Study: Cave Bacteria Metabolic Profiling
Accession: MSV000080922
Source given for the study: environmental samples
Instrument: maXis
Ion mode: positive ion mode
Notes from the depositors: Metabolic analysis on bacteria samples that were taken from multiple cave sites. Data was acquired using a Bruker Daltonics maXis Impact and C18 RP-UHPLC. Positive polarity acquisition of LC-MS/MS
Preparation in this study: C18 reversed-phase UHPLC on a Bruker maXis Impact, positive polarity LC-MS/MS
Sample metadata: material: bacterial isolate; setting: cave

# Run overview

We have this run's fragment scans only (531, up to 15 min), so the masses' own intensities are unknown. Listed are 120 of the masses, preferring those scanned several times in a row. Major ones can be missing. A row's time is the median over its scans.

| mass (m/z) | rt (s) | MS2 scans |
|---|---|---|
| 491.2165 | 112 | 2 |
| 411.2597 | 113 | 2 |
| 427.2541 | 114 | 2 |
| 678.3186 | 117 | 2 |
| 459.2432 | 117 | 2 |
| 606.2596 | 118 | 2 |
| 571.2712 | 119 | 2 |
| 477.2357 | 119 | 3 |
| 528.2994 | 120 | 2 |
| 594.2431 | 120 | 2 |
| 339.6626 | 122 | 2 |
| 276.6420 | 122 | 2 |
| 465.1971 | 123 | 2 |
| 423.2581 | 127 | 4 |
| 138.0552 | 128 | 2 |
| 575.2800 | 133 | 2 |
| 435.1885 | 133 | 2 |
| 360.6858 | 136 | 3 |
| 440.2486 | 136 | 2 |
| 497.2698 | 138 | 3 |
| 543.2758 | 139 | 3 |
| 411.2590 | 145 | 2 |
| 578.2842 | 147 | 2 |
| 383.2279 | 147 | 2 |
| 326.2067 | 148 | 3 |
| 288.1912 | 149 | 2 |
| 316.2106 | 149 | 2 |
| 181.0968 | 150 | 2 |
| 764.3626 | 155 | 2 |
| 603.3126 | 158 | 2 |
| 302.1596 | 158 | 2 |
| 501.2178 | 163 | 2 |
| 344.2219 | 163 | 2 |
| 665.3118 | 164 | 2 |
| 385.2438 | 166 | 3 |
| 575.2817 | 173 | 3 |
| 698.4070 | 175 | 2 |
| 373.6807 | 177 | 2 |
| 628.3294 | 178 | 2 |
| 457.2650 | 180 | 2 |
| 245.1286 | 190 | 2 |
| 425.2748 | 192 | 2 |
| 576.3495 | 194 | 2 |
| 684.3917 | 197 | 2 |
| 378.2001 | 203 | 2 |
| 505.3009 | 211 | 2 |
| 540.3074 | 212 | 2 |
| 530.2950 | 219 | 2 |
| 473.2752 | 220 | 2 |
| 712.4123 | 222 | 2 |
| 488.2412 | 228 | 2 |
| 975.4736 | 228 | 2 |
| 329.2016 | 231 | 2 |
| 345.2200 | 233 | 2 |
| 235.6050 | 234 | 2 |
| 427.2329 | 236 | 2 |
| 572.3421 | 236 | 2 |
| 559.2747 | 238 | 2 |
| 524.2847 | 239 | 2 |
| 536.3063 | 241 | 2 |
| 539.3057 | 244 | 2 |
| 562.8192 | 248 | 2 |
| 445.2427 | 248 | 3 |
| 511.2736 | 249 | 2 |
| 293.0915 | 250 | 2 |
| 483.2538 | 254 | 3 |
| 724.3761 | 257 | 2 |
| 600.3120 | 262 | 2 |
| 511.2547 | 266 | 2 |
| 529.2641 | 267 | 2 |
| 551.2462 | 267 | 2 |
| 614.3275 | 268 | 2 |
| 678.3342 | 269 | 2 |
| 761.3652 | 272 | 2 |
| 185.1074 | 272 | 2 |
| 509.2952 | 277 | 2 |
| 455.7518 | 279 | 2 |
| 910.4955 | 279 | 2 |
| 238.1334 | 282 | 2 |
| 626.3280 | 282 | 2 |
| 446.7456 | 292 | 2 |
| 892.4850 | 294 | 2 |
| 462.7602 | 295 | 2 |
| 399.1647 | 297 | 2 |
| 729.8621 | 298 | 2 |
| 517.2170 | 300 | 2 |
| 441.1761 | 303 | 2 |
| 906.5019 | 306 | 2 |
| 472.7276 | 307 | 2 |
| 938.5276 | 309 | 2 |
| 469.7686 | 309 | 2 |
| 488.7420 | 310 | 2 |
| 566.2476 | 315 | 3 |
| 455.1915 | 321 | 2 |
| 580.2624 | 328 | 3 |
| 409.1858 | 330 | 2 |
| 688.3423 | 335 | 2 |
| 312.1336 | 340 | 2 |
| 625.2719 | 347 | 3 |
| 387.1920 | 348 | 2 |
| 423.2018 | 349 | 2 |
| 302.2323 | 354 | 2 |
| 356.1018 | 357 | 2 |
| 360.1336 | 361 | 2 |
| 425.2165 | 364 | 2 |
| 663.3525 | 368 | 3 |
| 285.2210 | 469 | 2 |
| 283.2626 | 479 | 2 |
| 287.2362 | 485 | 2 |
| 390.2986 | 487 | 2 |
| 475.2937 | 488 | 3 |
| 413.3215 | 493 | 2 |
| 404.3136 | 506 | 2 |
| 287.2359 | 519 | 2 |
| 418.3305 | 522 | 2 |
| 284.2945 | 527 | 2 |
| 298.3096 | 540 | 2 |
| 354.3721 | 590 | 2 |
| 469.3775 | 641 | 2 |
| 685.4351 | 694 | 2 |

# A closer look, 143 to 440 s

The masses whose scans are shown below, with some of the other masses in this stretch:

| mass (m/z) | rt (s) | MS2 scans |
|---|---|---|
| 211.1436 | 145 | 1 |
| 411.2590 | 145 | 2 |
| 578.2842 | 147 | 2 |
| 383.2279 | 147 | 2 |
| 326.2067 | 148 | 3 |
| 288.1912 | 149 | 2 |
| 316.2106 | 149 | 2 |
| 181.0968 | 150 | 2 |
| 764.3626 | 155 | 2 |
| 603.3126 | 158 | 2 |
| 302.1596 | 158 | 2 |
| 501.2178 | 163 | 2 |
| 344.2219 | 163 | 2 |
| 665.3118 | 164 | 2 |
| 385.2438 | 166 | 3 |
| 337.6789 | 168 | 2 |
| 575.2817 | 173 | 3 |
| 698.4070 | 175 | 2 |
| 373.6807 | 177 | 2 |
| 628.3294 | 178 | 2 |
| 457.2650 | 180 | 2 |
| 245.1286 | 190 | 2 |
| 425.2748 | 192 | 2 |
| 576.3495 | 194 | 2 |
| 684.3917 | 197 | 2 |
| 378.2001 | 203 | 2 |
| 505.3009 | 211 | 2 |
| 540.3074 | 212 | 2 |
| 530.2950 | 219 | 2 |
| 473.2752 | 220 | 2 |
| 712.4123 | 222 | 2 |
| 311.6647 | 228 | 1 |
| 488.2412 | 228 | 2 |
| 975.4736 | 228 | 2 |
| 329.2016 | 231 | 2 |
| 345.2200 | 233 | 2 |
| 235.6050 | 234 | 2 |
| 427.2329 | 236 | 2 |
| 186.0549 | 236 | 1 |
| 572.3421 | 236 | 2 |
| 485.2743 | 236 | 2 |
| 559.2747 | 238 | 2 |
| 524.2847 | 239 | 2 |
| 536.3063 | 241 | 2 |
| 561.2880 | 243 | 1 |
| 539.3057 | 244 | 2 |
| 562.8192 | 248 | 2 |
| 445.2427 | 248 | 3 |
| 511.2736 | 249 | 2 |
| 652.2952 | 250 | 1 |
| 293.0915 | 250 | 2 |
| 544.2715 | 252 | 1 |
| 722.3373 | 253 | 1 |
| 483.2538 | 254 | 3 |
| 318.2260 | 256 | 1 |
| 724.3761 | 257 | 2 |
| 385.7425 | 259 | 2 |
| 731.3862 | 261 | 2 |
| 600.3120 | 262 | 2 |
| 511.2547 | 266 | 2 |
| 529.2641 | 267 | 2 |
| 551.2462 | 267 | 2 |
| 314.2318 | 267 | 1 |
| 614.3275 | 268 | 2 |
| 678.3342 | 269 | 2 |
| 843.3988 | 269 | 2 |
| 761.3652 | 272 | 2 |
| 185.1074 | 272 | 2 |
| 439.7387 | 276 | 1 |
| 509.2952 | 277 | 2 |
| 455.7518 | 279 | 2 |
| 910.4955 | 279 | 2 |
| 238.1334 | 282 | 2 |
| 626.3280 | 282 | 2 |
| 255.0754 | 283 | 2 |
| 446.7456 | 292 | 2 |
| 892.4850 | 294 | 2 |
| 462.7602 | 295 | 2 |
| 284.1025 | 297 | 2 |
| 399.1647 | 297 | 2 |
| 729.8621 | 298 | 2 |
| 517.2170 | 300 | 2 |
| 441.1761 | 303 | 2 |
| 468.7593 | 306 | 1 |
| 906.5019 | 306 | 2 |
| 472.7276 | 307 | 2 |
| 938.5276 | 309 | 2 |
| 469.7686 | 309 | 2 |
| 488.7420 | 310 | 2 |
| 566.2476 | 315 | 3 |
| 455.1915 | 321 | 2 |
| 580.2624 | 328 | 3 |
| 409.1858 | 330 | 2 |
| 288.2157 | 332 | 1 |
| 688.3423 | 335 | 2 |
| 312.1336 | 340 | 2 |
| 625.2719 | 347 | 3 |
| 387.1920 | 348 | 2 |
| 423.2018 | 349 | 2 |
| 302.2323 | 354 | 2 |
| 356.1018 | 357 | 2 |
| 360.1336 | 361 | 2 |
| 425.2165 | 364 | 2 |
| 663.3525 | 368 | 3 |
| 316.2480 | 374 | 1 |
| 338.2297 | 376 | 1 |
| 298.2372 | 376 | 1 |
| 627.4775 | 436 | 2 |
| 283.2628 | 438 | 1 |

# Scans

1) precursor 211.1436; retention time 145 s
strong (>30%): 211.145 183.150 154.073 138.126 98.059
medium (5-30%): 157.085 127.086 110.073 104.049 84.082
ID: [M+H]+ of C11H18N2O2; a weak lead is Cyclo(proline-leucine), CC(C)CC1NC(=O)C2CCCN2C1=O or something close to it. Estimated probability 0.57.
Assigned peaks:
  84.082 C5H10N+
  98.059 C5H8NO+
  104.049 C7H6N+
  127.086 C6H11N2O+ (loss of C5H8O)
  138.126 C9H16N+ (loss of C2H3NO2)
  183.150 C10H19N2O+ (loss of CO)
  211.145 precursor

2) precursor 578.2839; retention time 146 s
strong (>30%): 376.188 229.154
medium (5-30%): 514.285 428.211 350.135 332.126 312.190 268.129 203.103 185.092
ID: Likely formula C24H43N5O9S ([M+H]+, ion C24H44N5O9S+). Estimated probability 0.87.
Assigned peaks:
  185.092 C8H13N2O3+
  203.103 C8H15N2O4+
  229.154 C11H21N2O3+
  268.129 C12H18N3O4+

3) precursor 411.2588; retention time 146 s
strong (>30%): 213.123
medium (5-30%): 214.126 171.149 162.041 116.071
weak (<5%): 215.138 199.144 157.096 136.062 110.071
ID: Likely CC(C)C(N)C(=O)NC(C(=O)N1CCCC1C(=O)N1CCCC1C(=O)O)C(C)C or a close isomer (C20H34N4O5, [M+H]+). Estimated probability 0.74.
Assigned peaks:
  110.071 C5H8N3+
  116.071 C5H10NO2+
  136.062 C4H10NO4+
  157.096 C7H13N2O2+
  162.041 C5H8NO5+
  171.149 C9H19N2O+
  199.144 C10H19N2O2+
  213.123 C10H17N2O3+
  215.138 C10H19N2O3+

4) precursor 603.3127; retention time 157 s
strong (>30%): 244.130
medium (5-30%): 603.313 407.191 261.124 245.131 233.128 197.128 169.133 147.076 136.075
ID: Likely CC(C)C(N)C(=O)N1CCCC1C(=O)NC(Cc1ccc(O)cc1)C(=O)N1CCCC1C(=O)NC(CCC(N)=O)C(=O)O or a close isomer (C29H42N6O8, [M+H]+). Estimated probability 0.78.
Assigned peaks:
  136.075 C8H10NO+
  147.076 C5H11N2O3+
  169.133 C9H17N2O+
  197.128 C10H17N2O2+
  233.128 C13H17N2O2+
  244.130 C10H18N3O4+
  261.124 C14H17N2O3+
  603.313 precursor

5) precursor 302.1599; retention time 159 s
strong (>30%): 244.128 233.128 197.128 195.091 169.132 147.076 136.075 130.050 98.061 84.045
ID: Not annotated.

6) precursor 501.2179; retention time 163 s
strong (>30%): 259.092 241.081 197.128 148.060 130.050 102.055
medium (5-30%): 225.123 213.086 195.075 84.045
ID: Likely formula C21H32N4O10 ([M+H]+, ion C21H33N4O10+). Estimated probability 0.87.
Ranked candidates for C21H32N4O10 [M+H]+:
  CC(C)CC(NC(=O)C1CCC(=O)N1)C(=O)NC(CCC(=O)O)C(=O)NC(CCC(=O)O)C(=O)O (in silico) 8%
  CCC(C)C(NC(=O)C1CCC(=O)N1)C(=O)NC(CCC(=O)O)C(=O)NC(CCC(=O)O)C(=O)O (in silico) 7%
  other 85%
Assigned peaks:
  84.045 C4H6NO+
  102.055 C4H8NO2+
  130.050 C5H8NO3+
  148.060 C5H10NO4+
  197.128 C10H17N2O2+
  213.086 C9H13N2O4+
  225.123 C11H17N2O3+
  241.081 C10H13N2O5+

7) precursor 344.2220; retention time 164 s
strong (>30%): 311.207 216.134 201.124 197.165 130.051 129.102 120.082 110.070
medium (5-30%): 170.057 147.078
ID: Best ion formula, uncertain: C16H30N3O5+. Another ion of the same compound would help confirm this. Estimated probability 0.58.
Assigned peaks:
  110.070 C5H8N3+
  120.082 C8H10N+
  129.102 C6H13N2O+
  130.051 C5H8NO3+
  147.078 C5H11N2O3+
  170.057 C6H8N3O3+
  197.165 C11H21N2O+
  201.124 C9H17N2O3+
  216.134 C9H18N3O3+

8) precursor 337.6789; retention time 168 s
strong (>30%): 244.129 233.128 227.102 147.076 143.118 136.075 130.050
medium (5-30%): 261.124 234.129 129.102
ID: Unknown.

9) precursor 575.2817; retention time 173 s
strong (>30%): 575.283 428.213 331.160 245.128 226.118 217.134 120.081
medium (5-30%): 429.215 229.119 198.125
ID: Likely NC(=O)CCC(NC(=O)C1CCCN1C(=O)C1CCCN1C(=O)C(N)Cc1ccccc1)C(=O)NC(CO)C(=O)O or a close isomer (C27H38N6O8, [M+H]+). Estimated probability 0.75.
Assigned peaks:
  120.081 C8H10N+
  217.134 C13H17N2O+
  226.118 C10H16N3O3+
  245.128 C14H17N2O2+
  575.283 precursor

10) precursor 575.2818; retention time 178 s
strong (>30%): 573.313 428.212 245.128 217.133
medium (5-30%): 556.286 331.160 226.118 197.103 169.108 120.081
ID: Likely formula C27H38N6O8 ([M+H]+, ion C27H39N6O8+). Estimated probability 0.74.
Ranked candidates for C27H38N6O8 [M+H]+:
  NC(=O)CCC(NC(=O)C1CCCN1C(=O)C1CCCN1C(=O)C(N)Cc1ccccc1)C(=O)NC(CO)C(=O)O 43%
  other 57%
Assigned peaks:
  120.081 C8H10N+
  169.108 C7H13N4O+
  217.133 C13H17N2O+
  226.118 C10H16N3O3+
  245.128 C14H17N2O2+

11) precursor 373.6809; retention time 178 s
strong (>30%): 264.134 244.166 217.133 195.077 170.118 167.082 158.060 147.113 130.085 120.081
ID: No confident match or formula.

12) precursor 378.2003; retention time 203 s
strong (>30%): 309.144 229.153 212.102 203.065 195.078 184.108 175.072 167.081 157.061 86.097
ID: Probably not a sample metabolite as such: magnesium adduct ion, MgC18H30N2O5+. Estimated probability 0.60.

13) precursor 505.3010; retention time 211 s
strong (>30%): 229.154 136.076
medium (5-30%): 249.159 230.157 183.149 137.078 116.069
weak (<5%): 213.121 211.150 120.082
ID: [M+H]+ of C26H40N4O6; a weak lead is CCC(C)C(NC(=O)C1CCCN1C(=O)C(NC(=O)C(N)Cc1ccc(O)cc1)C(C)CC)C(=O)O or something close to it. Estimated probability 0.52.
Ranked candidates for C26H40N4O6 [M+H]+:
  CCC(C)C(NC(=O)C1CCCN1C(=O)C(NC(=O)C(N)Cc1ccc(O)cc1)C(C)CC)C(=O)O 38%
  CCC(C)C(NC(=O)C1CCCN1C(=O)C(CC(C)C)NC(=O)C(N)Cc1ccc(O)cc1)C(=O)O (in silico) 3%
  CCC(C)C(NC(=O)C(N)Cc1ccc(O)cc1)C(=O)N1CCCC1C(=O)NC(CC(C)C)C(=O)O (in silico) 3%
  other 56%
Assigned peaks:
  120.082 C8H10N+
  136.076 C8H10NO+
  183.149 C10H19N2O+
  211.150 C16H19+
  229.154 C11H21N2O3+
  249.159 C14H21N2O2+

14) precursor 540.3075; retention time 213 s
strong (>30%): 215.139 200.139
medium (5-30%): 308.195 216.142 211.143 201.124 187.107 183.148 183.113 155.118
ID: Not annotated.

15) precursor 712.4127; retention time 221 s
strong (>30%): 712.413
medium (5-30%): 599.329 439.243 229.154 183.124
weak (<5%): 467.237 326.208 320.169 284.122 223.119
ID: Best ion formula, uncertain: C35H54N9O7+. Estimated probability 0.64.
Assigned peaks:
  183.124 C8H15N4O+
  712.413 precursor

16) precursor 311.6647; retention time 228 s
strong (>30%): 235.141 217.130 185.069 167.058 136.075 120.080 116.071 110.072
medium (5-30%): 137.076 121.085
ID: Unknown.

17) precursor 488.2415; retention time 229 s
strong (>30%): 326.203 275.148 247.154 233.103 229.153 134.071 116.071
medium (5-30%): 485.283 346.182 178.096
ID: Low-mass fragments fit 116.071 C5H10NO2+.

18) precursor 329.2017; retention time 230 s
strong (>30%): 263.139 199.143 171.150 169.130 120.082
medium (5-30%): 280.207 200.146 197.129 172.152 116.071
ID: Low-mass fragments fit 116.071 C5H10NO2+.

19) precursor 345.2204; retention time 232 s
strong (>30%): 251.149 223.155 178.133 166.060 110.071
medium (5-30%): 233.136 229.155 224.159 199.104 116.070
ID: Probably not a sample metabolite as such: magnesium adduct ion, MgC13H34N2O5Na+. Estimated probability 0.51.

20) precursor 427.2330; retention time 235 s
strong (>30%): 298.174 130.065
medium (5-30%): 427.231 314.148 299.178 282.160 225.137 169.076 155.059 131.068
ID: Tentative formulas, best first: C23H31N4O4+, score 0.12.

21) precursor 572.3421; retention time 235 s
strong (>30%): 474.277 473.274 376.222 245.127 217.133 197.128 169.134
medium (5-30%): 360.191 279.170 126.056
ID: [M+H]+ of C30H45N5O6; a weak lead is CC(C)CC(NC(=O)C(Cc1ccccc1)NC(=O)C1CCCN1C(=O)C1CCCN1C(=O)C(N)C(C)C)C(=O)O or something close to it. Estimated probability 0.54.
Assigned peaks:
  126.056 C6H8NO2+
  169.134 C9H17N2O+
  197.128 C10H17N2O2+
  217.133 C13H17N2O+
  279.170 C15H23N2O3+
  473.274 C25H37N4O5+ (loss of C5H9NO)

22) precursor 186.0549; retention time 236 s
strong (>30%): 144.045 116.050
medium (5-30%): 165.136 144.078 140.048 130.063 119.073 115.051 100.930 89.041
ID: Likely formula C11H7NO2 ([M+H]+, ion C11H8NO2+). Estimated probability 0.92.
Assigned peaks:
  116.050 C8H6N+ (loss of C3H2O2)
  140.048 C10H6N+ (loss of CH2O2)
  144.045 C9H6NO+ (loss of C2H2O)

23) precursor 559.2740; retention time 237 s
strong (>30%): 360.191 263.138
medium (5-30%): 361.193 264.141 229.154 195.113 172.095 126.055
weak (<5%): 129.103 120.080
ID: Likely formula C28H38N4O8 ([M+H]+, ion C28H39N4O8+). Estimated probability 0.97.
Ranked candidates for C28H38N4O8 [M+H]+:
  CC(C)C(NC(=O)CCC(=O)O)C(=O)N1CCCC1C(=O)N1CCCC1C(=O)NC(Cc1ccccc1)C(=O)O (in silico) 14%
  other 86%
Assigned peaks:
  120.080 C8H10N+
  126.055 C6H8NO2+
  129.103 C6H13N2O+
  195.113 C10H15N2O2+
  229.154 C11H21N2O3+
  360.191 C19H26N3O4+

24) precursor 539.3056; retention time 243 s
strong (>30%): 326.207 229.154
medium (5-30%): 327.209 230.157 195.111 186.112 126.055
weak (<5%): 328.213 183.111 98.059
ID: Likely formula C26H42N4O8 ([M+H]+, ion C26H43N4O8+). Estimated probability 0.97.
Assigned peaks:
  126.055 C6H8NO2+
  186.112 C9H16NO3+
  229.154 C11H21N2O3+
  326.207 C16H28N3O4+

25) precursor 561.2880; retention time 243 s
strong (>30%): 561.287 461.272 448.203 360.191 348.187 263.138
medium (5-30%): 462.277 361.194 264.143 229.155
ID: Comes out with scan 24, and together they fit one molecule, C26H42N4O8, as [M+H]+ there and [M+Na]+ here. That would make the ion C26H42N4NaO8+.
Assigned peaks:
  448.203 C20H31N3NaO7+
  561.287 precursor

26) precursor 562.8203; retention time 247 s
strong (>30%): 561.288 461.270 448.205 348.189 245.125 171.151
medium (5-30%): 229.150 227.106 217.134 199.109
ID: Low-mass fragments fit 171.151 C9H19N2O+.

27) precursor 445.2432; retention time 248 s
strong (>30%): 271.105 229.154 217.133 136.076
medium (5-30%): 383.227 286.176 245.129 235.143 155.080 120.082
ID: Unknown.

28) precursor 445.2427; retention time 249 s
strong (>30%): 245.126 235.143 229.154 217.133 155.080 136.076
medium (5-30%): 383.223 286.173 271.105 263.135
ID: Not annotated.

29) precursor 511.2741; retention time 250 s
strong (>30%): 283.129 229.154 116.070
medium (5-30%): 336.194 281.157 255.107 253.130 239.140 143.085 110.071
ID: Best ion formula, uncertain: C24H39N4O8+. This scan alone may not settle the call. Estimated probability 0.63.
Assigned peaks:
  110.071 C5H8N3+
  116.070 C5H10NO2+
  143.085 C11H11+
  229.154 C11H21N2O3+
  239.140 C12H19N2O3+
  283.129 C13H19N2O5+

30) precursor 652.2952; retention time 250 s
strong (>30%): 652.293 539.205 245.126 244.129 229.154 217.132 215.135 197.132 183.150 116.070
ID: Best ion formula, uncertain: C31H43N5NaO9+. Another ion of the same compound would help confirm this. Estimated probability 0.61.
Assigned peaks:
  116.070 C5H10NO2+
  183.150 C10H19N2O+
  652.293 precursor

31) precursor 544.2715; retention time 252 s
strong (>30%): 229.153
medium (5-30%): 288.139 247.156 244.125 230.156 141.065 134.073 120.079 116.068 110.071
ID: Unassigned.

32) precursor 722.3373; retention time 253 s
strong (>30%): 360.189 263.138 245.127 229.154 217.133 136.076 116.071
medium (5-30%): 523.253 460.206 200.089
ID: Likely formula C37H47N5O10 ([M+H]+, ion C37H48N5O10+). This scan alone may not settle the call. Estimated probability 0.90.
Assigned peaks:
  116.071 C5H10NO2+
  136.076 C8H10NO+
  200.089 C4H14N3O6+
  217.133 C13H17N2O+
  229.154 C11H21N2O3+

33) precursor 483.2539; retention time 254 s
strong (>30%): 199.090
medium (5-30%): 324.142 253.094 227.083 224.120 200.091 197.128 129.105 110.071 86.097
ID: Low-mass fragments fit 86.097 C5H12N+.

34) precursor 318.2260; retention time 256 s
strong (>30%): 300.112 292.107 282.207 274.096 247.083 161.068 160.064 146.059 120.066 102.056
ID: Losses from the precursor: 2 H2O to 282.207. Low-mass fragments fit 102.056 C4H8NO2+.

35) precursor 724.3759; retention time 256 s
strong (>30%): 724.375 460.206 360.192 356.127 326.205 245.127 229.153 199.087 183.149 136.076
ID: No annotation.

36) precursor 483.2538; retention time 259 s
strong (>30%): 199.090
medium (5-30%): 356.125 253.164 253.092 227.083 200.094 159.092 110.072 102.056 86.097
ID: Low-mass fragments fit 102.056 C4H8NO2+, 86.097 C5H12N+.

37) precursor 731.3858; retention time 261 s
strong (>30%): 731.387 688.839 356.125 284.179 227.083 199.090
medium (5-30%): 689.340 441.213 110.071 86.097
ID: Losses from the precursor: C3H6 to 689.340. Low-mass fragments fit 86.097 C5H12N+.

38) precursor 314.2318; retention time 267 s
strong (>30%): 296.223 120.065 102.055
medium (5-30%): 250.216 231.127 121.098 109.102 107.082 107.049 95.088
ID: Ion formula C17H32NO4+; adduct and structure open. Estimated probability 0.99.
Assigned peaks:
  102.055 C4H8NO2+
  107.049 C7H7O+
  109.102 C8H13+
  120.065 C4H10NO3+
  250.216 C16H28NO+ (loss of CH2O2 + H2O)
  296.223 C17H30NO3+ (loss of H2O)

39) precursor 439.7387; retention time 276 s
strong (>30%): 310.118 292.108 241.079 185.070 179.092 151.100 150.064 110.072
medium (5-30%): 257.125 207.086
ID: Not annotated.

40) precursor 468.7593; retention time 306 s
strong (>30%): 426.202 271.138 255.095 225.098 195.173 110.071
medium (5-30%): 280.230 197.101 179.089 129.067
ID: Unassigned.

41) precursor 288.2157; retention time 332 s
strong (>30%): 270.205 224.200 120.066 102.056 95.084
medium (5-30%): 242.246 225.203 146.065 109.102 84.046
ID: Ion formula C15H30NO4+; adduct and structure open. Estimated probability 0.99.
Assigned peaks:
  84.046 C4H6NO+
  102.056 C4H8NO2+
  109.102 C8H13+
  120.066 C4H10NO3+
  224.200 C14H26NO+ (loss of CH2O2 + H2O)
  270.205 C15H28NO3+ (loss of H2O)

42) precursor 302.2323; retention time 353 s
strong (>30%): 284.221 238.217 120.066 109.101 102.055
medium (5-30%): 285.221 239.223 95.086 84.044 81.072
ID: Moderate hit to Thr-C12:0, CCCCCCCCCCCC(=O)NC(C(=O)O)C(C)O; C16H31NO4 as [M+H]+. The formula is firmer than the structure. Chain isomers are possible.
Assigned peaks:
  84.044 C4H6NO+
  95.086 C7H11+
  102.055 C4H8NO2+
  109.101 C8H13+
  120.066 C4H10NO3+
  238.217 C15H28NO+ (loss of CH2O2 + H2O)
  284.221 C16H30NO3+ (loss of H2O)

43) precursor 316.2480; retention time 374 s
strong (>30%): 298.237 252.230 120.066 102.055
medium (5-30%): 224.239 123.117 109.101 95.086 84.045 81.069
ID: Ion formula C17H34NO4+; adduct and structure open. Estimated probability 1.00. Class: Carboxylic acids and derivatives.
Assigned peaks:
  81.069 C6H9+
  84.045 C4H6NO+
  95.086 C7H11+
  102.055 C4H8NO2+
  109.101 C8H13+
  120.066 C4H10NO3+
  123.117 C9H15+
  224.239 C15H30N+ (loss of C2H4O4)
  252.230 C16H30NO+ (loss of CH2O2 + H2O)
  298.237 C17H32NO3+ (loss of H2O)

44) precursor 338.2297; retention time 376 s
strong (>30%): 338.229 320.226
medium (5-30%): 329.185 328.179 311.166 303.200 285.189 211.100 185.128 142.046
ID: Ion formula C17H33NNaO4+; adduct and structure open. Another ion of the same compound would help confirm this. Some main peaks are unassigned, so the spectrum may be mixed.

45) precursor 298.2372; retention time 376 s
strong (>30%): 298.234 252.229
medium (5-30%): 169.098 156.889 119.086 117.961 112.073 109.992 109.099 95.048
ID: Best ion formula, uncertain: C17H32NO3+. Another ion of the same compound would help confirm this. Some main peaks are unassigned, so the spectrum may be mixed.

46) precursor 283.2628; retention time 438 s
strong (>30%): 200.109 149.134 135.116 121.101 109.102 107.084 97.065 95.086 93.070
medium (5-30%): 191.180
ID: Ion formula C18H35O2+; adduct and structure open. Estimated probability 1.00.
Assigned peaks:
  93.070 C7H9+
  95.086 C7H11+
  97.065 C6H9O+
  107.084 C8H11+
  109.102 C8H13+
  121.101 C9H13+
  135.116 C10H15+
  149.134 C11H17+

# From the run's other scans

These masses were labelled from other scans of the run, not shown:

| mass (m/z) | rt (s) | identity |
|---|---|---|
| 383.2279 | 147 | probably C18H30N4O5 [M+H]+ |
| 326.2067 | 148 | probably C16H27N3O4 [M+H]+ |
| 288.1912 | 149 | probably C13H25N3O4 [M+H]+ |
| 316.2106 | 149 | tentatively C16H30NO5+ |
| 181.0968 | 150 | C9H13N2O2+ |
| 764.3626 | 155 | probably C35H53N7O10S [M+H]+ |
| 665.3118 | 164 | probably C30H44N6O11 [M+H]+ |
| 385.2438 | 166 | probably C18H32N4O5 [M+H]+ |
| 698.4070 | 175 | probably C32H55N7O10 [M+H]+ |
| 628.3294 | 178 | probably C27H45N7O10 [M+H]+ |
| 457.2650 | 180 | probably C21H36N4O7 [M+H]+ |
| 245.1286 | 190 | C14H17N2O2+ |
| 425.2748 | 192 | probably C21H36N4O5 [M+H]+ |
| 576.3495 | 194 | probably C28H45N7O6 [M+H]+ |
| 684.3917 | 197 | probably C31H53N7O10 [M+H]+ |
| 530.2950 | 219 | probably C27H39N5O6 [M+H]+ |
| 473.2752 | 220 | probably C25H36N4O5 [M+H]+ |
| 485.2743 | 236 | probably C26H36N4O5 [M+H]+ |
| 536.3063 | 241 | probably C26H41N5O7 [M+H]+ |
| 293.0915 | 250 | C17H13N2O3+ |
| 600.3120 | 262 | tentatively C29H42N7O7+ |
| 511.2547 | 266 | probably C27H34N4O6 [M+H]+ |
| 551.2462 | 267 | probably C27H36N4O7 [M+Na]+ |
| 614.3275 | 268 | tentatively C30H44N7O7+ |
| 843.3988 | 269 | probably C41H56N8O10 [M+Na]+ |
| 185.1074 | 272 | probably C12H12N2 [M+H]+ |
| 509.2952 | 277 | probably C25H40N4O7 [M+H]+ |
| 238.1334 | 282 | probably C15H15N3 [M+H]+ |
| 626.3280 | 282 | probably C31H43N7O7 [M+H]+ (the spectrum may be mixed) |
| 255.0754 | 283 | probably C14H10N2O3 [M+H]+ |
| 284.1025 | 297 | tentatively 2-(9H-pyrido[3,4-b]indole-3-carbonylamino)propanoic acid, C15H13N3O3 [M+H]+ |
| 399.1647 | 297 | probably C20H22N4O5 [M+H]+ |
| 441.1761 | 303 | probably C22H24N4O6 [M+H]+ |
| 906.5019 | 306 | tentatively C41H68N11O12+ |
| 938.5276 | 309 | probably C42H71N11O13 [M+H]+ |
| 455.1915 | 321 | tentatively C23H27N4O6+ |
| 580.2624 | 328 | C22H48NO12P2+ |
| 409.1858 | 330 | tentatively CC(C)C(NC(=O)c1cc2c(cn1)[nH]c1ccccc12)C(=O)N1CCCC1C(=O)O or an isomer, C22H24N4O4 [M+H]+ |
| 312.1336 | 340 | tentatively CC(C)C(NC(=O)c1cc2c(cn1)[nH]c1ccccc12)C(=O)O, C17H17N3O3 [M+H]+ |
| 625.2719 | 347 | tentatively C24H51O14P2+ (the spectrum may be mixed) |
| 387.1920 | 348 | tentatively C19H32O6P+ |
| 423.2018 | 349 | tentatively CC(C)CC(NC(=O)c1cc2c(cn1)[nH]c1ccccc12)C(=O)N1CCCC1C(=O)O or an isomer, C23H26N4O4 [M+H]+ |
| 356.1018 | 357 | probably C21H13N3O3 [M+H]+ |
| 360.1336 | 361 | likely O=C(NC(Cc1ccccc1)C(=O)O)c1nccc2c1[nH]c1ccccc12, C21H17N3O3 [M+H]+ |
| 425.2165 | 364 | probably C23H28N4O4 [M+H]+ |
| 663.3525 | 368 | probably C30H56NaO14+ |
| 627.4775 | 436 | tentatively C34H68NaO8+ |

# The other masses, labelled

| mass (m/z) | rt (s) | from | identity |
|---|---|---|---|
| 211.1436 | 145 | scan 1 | tentatively Cyclo(proline-leucine) or an isomer, C11H18N2O2 [M+H]+ |
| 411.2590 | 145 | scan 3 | likely CC(C)C(N)C(=O)NC(C(=O)N1CCCC1C(=O)N1CCCC1C(=O)O)C(C)C or an isomer, C20H34N4O5 [M+H]+ |
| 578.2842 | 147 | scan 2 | probably C24H43N5O9S [M+H]+ |
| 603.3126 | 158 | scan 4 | likely CC(C)C(N)C(=O)N1CCCC1C(=O)NC(Cc1ccc(O)cc1)C(=O)N1CCCC1C(=O)NC(CCC(N)=O)C(=O)O or an isomer, C29H42N6O8 [M+H]+ |
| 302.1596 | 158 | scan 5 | unlabelled |
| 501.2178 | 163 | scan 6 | probably C21H32N4O10 [M+H]+ |
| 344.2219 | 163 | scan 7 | tentatively C16H30N3O5+ |
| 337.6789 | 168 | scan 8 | unlabelled |
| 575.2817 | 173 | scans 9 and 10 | likely NC(=O)CCC(NC(=O)C1CCCN1C(=O)C1CCCN1C(=O)C(N)Cc1ccccc1)C(=O)NC(CO)C(=O)O or an isomer, C27H38N6O8 [M+H]+ |
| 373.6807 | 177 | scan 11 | unlabelled |
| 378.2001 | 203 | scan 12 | probably a magnesium adduct ion |
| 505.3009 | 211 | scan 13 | tentatively CCC(C)C(NC(=O)C1CCCN1C(=O)C(NC(=O)C(N)Cc1ccc(O)cc1)C(C)CC)C(=O)O or an isomer, C26H40N4O6 [M+H]+ |
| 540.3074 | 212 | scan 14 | unlabelled |
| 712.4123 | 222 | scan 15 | tentatively C35H54N9O7+ |
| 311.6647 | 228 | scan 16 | unlabelled |
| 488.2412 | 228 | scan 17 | unlabelled |
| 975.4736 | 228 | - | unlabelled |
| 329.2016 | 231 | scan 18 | unlabelled |
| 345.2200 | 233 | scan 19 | probably a magnesium adduct ion |
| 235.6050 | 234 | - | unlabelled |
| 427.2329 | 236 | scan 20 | unlabelled |
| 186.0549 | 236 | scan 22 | probably C11H7NO2 [M+H]+ |
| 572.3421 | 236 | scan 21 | tentatively CC(C)CC(NC(=O)C(Cc1ccccc1)NC(=O)C1CCCN1C(=O)C1CCCN1C(=O)C(N)C(C)C)C(=O)O or an isomer, C30H45N5O6 [M+H]+ |
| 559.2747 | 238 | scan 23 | probably C28H38N4O8 [M+H]+ |
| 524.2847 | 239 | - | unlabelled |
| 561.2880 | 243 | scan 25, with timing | probably [M+Na]+ of the molecule that gives 539.3057 (C26H42N4O8) |
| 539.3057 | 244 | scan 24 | probably C26H42N4O8 [M+H]+ |
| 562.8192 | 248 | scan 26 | unlabelled |
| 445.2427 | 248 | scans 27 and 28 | unlabelled |
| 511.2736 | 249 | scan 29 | tentatively C24H39N4O8+ |
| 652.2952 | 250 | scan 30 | tentatively C31H43N5NaO9+ |
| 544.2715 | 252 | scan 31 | unlabelled |
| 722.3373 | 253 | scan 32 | probably C37H47N5O10 [M+H]+ |
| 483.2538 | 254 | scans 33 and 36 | unlabelled |
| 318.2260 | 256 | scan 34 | unlabelled |
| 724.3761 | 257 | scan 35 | unlabelled |
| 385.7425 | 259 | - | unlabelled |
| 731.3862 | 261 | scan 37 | unlabelled |
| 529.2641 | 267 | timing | probably [M+H]+ of the molecule that gives 551.2462 (C27H36N4O7) |
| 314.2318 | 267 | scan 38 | C17H32NO4+ |
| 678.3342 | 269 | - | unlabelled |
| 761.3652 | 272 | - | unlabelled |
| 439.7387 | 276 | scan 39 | unlabelled |
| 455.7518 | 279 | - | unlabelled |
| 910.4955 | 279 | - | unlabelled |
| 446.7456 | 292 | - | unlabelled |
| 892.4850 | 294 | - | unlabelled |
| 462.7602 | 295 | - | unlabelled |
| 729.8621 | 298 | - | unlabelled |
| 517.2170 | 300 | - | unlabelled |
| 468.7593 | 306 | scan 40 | unlabelled |
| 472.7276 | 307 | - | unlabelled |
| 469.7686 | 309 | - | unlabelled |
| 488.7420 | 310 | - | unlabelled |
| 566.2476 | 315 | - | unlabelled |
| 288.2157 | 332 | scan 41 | C15H30NO4+ |
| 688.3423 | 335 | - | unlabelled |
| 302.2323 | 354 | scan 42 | tentatively Thr-C12:0 or an isomer, C16H31NO4 [M+H]+ |
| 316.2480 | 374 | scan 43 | C17H34NO4+ |
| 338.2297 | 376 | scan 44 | probably C17H33NNaO4+ (the spectrum may be mixed) |
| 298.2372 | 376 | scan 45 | tentatively C17H32NO3+ (the spectrum may be mixed) |
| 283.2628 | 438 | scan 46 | C18H35O2+ |

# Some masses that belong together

- At 244 s, 2 masses probably come from one molecule, C26H42N4O8: 539.3057 [M+H]+ and 561.2880 [M+Na]+.
- At 267 s, 2 masses probably come from one molecule, C27H36N4O7: 551.2462 [M+Na]+ and 529.2641 [M+H]+.